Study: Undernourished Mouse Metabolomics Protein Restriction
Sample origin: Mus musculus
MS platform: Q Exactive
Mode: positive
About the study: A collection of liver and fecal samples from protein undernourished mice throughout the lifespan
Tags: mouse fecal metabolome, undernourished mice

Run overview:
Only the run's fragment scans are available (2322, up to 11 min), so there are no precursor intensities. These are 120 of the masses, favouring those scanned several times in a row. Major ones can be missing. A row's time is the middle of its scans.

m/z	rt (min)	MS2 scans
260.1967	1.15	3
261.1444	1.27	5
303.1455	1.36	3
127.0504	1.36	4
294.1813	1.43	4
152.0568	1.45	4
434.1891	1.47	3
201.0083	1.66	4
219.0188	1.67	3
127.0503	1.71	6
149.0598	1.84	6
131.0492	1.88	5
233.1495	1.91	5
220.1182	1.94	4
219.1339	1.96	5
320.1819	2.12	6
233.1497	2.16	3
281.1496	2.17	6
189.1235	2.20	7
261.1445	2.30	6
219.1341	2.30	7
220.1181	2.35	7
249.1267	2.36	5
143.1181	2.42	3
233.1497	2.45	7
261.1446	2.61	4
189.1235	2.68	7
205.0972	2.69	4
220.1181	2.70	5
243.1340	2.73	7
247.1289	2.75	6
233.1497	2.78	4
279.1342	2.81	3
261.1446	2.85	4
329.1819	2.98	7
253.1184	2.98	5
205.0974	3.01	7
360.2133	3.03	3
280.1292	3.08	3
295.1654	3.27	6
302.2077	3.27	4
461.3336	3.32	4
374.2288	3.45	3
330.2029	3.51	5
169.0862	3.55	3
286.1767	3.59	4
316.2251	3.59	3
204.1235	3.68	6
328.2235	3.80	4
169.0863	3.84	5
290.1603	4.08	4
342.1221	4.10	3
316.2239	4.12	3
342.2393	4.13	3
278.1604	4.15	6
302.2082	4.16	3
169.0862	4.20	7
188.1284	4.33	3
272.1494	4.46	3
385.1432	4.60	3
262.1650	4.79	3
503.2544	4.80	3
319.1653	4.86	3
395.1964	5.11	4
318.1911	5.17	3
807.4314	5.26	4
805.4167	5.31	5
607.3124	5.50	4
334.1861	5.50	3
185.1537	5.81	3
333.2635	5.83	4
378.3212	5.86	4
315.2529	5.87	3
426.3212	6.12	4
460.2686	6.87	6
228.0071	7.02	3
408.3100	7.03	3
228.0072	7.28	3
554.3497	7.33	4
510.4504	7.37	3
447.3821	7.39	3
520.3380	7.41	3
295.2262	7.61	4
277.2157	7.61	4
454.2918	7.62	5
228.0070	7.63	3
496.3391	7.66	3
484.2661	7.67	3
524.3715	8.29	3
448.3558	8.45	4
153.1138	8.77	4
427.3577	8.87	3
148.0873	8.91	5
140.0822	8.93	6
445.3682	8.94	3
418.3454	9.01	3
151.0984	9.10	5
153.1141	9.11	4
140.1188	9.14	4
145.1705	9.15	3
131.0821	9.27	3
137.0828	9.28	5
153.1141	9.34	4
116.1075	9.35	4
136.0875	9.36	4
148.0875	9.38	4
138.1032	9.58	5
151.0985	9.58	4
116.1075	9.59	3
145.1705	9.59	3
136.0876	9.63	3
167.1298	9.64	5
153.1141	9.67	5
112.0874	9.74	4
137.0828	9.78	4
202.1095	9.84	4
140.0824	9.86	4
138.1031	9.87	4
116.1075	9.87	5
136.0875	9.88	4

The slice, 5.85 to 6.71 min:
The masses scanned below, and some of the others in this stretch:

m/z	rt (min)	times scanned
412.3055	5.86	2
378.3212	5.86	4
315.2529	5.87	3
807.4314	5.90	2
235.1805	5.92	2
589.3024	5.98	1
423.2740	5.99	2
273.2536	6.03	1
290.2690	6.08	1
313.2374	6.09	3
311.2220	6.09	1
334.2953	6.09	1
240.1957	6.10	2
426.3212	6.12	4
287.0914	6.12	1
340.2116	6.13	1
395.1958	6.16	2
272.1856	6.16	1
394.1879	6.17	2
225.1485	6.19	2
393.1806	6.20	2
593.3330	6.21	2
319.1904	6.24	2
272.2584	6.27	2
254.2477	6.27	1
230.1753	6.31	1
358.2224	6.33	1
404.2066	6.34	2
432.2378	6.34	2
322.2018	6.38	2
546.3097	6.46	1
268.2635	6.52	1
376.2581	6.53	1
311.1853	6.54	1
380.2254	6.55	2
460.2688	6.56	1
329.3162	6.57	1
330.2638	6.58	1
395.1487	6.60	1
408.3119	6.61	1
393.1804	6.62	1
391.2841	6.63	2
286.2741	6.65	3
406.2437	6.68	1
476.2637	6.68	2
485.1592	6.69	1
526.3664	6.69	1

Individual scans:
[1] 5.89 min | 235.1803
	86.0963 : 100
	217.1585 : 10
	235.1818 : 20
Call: Likely formula C14H22N2O ([M+H]+, ion C14H23N2O+). Likely class: Benzene and substituted derivatives.

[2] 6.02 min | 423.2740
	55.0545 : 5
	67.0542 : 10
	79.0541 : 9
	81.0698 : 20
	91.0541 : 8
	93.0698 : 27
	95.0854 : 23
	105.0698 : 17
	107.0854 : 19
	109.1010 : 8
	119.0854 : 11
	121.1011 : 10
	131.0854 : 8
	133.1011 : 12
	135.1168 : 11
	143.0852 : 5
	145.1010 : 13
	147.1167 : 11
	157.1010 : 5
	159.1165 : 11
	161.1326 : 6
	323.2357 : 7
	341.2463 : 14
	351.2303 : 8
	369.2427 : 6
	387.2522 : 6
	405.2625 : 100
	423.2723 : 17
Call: Peaks explained: 405.2625 C24H37O5+, 107.0854 C8H11+, 105.0698 C8H9+, 95.0854 C7H11+, 93.0698 C7H9+, 81.0698 C6H9+. The ion is C24H39O6+.

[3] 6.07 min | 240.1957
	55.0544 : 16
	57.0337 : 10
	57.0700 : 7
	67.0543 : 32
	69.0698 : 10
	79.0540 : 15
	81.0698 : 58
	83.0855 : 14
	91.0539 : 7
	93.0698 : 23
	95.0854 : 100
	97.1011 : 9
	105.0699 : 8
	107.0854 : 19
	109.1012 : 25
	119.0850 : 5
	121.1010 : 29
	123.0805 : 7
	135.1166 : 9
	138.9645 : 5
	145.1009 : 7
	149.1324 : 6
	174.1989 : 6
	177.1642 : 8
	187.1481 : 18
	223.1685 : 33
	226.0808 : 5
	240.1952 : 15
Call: The ion is C14H26NO2+.

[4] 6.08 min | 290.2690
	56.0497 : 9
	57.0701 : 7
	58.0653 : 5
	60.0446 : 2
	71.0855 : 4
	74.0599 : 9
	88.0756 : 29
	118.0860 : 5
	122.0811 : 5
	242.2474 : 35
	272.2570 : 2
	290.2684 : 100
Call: Fragments: 242.2474 C15H32NO+, 88.0756 C4H10NO+. The ion is C16H36NO3+.

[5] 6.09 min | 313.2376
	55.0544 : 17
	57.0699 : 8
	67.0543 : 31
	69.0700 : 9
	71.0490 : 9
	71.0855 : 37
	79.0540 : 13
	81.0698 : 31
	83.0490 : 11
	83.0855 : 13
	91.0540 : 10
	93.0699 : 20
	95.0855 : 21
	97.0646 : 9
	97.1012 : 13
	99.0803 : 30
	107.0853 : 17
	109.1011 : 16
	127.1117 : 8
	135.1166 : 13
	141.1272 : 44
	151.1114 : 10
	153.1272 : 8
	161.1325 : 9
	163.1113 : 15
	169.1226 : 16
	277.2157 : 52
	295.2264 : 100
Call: Assigned ions: 295.2264 C18H31O3+, 277.2157 C18H29O2+, 141.1272 C9H17O+. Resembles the [M+H]+ spectrum of FA 18:3;O (m/z 295.2268); the precursor differs by +H2O. (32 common, 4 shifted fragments) Ion formula C18H33O4+. The link is tentative.

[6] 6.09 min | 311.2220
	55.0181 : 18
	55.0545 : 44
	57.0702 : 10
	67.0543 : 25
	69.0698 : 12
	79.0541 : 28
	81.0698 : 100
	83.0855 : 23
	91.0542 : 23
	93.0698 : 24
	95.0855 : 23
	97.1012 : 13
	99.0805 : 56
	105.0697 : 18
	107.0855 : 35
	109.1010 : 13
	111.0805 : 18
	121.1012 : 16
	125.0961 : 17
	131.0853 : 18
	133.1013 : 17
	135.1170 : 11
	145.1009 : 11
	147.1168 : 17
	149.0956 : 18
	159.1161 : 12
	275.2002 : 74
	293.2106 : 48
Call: The ion is C18H31O4+.

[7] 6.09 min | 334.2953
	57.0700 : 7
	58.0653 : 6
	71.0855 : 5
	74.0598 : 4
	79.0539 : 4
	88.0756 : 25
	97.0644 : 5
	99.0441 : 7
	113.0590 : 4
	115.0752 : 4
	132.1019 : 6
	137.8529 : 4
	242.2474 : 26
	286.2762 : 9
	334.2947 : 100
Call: The ion is C18H40NO4+.

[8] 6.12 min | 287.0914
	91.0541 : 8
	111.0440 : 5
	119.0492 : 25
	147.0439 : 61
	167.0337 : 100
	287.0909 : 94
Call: Fragments: 167.0337 C8H7O4+, 147.0439 C9H7O2+, 119.0492 C8H7O+, 111.0440 C6H7O2+, 91.0541 C7H7+. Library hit: Sakuranetin; C16H14O5; [M+H]+; COc1cc(O)c2c(c1)OC(c1ccc(O)cc1)CC2=O. A positional isomer or stereoisomer could give the same spectrum.

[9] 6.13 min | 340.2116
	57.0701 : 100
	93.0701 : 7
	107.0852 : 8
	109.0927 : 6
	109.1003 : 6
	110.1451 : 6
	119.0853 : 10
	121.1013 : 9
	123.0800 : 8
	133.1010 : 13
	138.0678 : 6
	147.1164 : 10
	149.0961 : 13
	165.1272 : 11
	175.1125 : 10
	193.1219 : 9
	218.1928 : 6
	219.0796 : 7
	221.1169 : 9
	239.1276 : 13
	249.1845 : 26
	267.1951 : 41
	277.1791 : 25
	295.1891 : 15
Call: Peaks explained: 267.1951 C16H27O3+, 57.0701 C4H9+. The ion is C18H30NO5+.

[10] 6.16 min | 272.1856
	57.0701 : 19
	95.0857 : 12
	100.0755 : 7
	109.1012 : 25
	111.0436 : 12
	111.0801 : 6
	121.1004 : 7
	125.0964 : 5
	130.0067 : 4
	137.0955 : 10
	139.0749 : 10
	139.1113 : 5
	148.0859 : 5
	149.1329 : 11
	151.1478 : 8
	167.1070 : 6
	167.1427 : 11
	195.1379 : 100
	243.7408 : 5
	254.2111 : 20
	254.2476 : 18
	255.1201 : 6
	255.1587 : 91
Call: The ion is C14H26NO4+.

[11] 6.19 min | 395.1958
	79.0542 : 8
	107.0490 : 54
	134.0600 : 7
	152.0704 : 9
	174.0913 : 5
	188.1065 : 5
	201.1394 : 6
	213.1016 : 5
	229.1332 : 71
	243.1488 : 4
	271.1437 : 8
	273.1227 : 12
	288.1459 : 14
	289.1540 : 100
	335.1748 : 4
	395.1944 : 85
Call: Peaks explained: 289.1540 C16H21N2O3+, 229.1332 C14H17N2O+. Likely formula C23H26N2O4 ([M+H]+, ion C23H27N2O4+).

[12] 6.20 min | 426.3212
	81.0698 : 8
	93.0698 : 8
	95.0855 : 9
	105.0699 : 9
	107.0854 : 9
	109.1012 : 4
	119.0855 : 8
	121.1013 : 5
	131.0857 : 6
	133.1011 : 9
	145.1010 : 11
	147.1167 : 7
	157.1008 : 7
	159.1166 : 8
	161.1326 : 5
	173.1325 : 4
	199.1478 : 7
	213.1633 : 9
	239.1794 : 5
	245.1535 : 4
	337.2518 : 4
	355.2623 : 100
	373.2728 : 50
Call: [M+NH4]+ of cholic acid (C24H40O5); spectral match. CC(CCC(=O)O)C1CCC2C3C(O)CC4CC(O)CCC4(C)C3CC(O)C12C

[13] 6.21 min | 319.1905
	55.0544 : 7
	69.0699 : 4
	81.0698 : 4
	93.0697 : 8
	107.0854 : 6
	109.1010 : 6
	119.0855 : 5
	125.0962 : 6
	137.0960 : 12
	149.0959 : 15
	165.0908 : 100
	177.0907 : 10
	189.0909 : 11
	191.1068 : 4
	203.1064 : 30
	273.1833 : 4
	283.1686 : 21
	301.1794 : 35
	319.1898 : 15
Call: The ion is C19H27O4+.

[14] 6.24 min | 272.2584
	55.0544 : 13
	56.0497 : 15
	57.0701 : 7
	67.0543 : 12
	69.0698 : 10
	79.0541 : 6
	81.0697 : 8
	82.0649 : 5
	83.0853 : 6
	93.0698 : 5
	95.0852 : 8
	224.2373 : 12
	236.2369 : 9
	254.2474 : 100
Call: Fragments: 254.2474 C16H32NO+, 224.2373 C15H30N+, 69.0698 C5H9+, 67.0543 C5H7+, 56.0497 C3H6N+, 55.0544 C4H7+. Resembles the [M+H]+ spectrum of SPB 17:1;O2 (m/z 286.2741); the precursor differs by -CH2. 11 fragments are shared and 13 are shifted. Formula C16H33NO2, [M+H]+. Suggests one CH2 fewer (demethylated form or lower homolog). The scaffold is a hypothesis.

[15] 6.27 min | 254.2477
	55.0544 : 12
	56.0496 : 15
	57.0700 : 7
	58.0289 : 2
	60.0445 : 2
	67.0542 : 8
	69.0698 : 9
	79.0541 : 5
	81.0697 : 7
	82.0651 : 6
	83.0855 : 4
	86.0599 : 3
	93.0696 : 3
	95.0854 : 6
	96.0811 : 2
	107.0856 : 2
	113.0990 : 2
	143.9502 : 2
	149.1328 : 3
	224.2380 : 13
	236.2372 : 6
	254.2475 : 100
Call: Comes out with scan 14, and together they fit one molecule, C16H33NO2, as [M+H]+ there and [M+H-H2O]+ here. The ion is then C16H32NO+.

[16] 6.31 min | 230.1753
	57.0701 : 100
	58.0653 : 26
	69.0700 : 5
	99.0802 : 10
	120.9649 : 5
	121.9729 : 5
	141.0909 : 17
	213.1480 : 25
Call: Fragments: 213.1480 C12H21O3+, 141.0909 C8H13O2+, 57.0701 C4H9+. The ion is C12H24NO3+.

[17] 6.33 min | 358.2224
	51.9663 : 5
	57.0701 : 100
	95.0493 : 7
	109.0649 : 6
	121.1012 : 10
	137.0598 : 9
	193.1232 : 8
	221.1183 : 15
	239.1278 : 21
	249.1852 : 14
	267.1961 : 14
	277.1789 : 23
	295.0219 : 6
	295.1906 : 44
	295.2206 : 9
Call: Likely formula C18H28O6 ([M+NH4]+, ion C18H32NO6+).

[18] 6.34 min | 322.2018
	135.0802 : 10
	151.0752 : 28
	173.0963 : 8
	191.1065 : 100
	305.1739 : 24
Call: The ion is C18H28NO4+.

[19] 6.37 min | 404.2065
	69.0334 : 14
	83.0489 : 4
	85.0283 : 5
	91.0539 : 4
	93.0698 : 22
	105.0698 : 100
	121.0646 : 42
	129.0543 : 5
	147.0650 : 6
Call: Likely formula C22H26O6 ([M+NH4]+, ion C22H30NO6+).
Possible structures for C22H26O6 [M+NH4]+ (probability):
  Cc1ccc(C2OC3COC(c4ccc(C)cc4)OC3C(C(O)CO)O2)cc1: 47%
  Cc1ccc(C2OCC(C(O)C(O)C3COC(c4ccc(C)cc4)O3)O2)cc1: 9%
  Cc1ccccc1C1OC2COC(c3ccccc3C)OC2C(C(O)CO)O1: 4%
  Cc1ccc(C2OCC(C3OC(c4ccc(C)cc4)OC3C(O)CO)O2)cc1: 3%
  something else: 37%

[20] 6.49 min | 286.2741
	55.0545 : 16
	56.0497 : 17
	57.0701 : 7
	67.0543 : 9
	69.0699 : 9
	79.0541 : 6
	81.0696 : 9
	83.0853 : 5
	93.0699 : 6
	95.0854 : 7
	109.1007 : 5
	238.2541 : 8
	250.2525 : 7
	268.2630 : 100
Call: Assigned ions: 268.2630 C17H34NO+, 81.0696 C6H9+, 69.0699 C5H9+, 67.0543 C5H7+, 56.0497 C3H6N+, 55.0545 C4H7+. Likely formula C17H35NO2 ([M+H]+, ion C17H36NO2+).

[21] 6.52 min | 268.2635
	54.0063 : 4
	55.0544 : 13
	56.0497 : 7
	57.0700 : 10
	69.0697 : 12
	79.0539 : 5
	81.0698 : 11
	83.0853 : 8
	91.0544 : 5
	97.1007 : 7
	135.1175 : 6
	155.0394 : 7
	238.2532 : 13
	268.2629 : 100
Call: The ion is C17H34NO+.

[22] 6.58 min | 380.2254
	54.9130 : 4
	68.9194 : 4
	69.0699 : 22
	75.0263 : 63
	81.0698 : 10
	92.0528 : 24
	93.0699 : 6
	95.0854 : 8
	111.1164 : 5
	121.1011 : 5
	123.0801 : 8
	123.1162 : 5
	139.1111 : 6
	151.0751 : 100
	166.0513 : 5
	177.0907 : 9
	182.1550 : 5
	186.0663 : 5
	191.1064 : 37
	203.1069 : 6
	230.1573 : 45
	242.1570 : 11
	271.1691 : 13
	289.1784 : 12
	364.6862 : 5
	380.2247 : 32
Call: Likely formula C21H33NO3S ([M+H]+, ion C21H34NO3S+). Likely class: Benzopyrans.
Possible structures for C21H33NO3S [M+H]+ (probability):
  CSCCNC(=O)C(C)CCCC1(C)CCc2cc(O)c(C)c(C)c2O1 (in silico): 21%
  something else: 79%

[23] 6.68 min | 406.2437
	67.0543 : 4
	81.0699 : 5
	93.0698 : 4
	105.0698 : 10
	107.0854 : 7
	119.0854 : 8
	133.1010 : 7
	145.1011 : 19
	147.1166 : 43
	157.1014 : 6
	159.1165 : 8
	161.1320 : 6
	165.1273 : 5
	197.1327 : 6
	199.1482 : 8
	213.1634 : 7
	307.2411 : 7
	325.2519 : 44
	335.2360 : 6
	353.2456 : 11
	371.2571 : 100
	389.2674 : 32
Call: Small ions: 159.1165 C12H15+, 147.1166 C11H15+, 145.1011 C11H13+, 119.0854 C9H11+, 105.0698 C8H9+. Formula: undetermined. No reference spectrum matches.

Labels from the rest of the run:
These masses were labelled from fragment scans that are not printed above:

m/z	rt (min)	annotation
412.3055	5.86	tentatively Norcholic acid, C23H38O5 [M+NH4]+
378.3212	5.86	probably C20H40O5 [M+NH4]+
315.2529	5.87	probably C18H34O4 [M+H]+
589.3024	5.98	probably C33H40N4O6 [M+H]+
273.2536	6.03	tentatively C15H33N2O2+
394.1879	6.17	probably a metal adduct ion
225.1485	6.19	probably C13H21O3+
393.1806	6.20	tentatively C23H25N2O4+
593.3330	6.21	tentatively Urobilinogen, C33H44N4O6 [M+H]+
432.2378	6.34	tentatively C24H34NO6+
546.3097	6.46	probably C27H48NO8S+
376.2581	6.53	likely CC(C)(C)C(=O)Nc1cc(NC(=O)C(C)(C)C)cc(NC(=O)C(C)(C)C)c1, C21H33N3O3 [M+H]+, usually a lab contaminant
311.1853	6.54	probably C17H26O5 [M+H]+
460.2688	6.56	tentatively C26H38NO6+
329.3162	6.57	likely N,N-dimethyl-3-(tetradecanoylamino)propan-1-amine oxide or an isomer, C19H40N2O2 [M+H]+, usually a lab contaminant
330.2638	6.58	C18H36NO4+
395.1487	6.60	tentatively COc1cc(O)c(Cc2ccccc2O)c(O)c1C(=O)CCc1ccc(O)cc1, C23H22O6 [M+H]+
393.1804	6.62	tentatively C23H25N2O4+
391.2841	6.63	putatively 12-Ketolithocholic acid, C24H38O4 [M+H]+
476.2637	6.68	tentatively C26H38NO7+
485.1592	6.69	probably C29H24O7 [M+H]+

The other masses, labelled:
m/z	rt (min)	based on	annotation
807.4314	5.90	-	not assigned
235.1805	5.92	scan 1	probably C14H22N2O [M+H]+
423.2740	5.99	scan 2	C24H39O6+
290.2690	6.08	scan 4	C16H36NO3+
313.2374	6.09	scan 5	C18H33O4+
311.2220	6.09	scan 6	C18H31O4+
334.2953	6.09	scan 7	C18H40NO4+
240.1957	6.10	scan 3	C14H26NO2+
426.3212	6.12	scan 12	putatively cholic acid, C24H40O5 [M+NH4]+
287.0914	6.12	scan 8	putatively Sakuranetin, C16H14O5 [M+H]+
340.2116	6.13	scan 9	C18H30NO5+
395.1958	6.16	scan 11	probably C23H26N2O4 [M+H]+
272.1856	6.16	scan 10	C14H26NO4+
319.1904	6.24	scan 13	C19H27O4+
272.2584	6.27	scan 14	probably C16H33NO2 [M+H]+
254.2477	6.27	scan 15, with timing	probably [M+H-H2O]+ of the molecule that gives 272.2584 (C16H33NO2)
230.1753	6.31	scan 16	C12H24NO3+
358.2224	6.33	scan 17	probably C18H28O6 [M+NH4]+
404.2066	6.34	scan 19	probably C22H26O6 [M+NH4]+
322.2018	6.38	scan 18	C18H28NO4+
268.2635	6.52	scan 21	C17H34NO+
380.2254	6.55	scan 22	probably C21H33NO3S [M+H]+
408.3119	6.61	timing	probably [M+NH4]+ of the molecule that gives 391.2841 (putatively 12-Ketolithocholic acid)
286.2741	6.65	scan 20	probably C17H35NO2 [M+H]+
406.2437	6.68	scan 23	not assigned
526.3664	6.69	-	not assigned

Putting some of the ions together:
- At 6.27 min, 2 masses probably come from one molecule, C16H33NO2: 272.2584 [M+H]+ and 254.2477 [M+H-H2O]+.
- At 6.63 min, 2 masses probably come from one molecule, putatively 12-Ketolithocholic acid (C24H38O4): 391.2841 [M+H]+ and 408.3119 [M+NH4]+.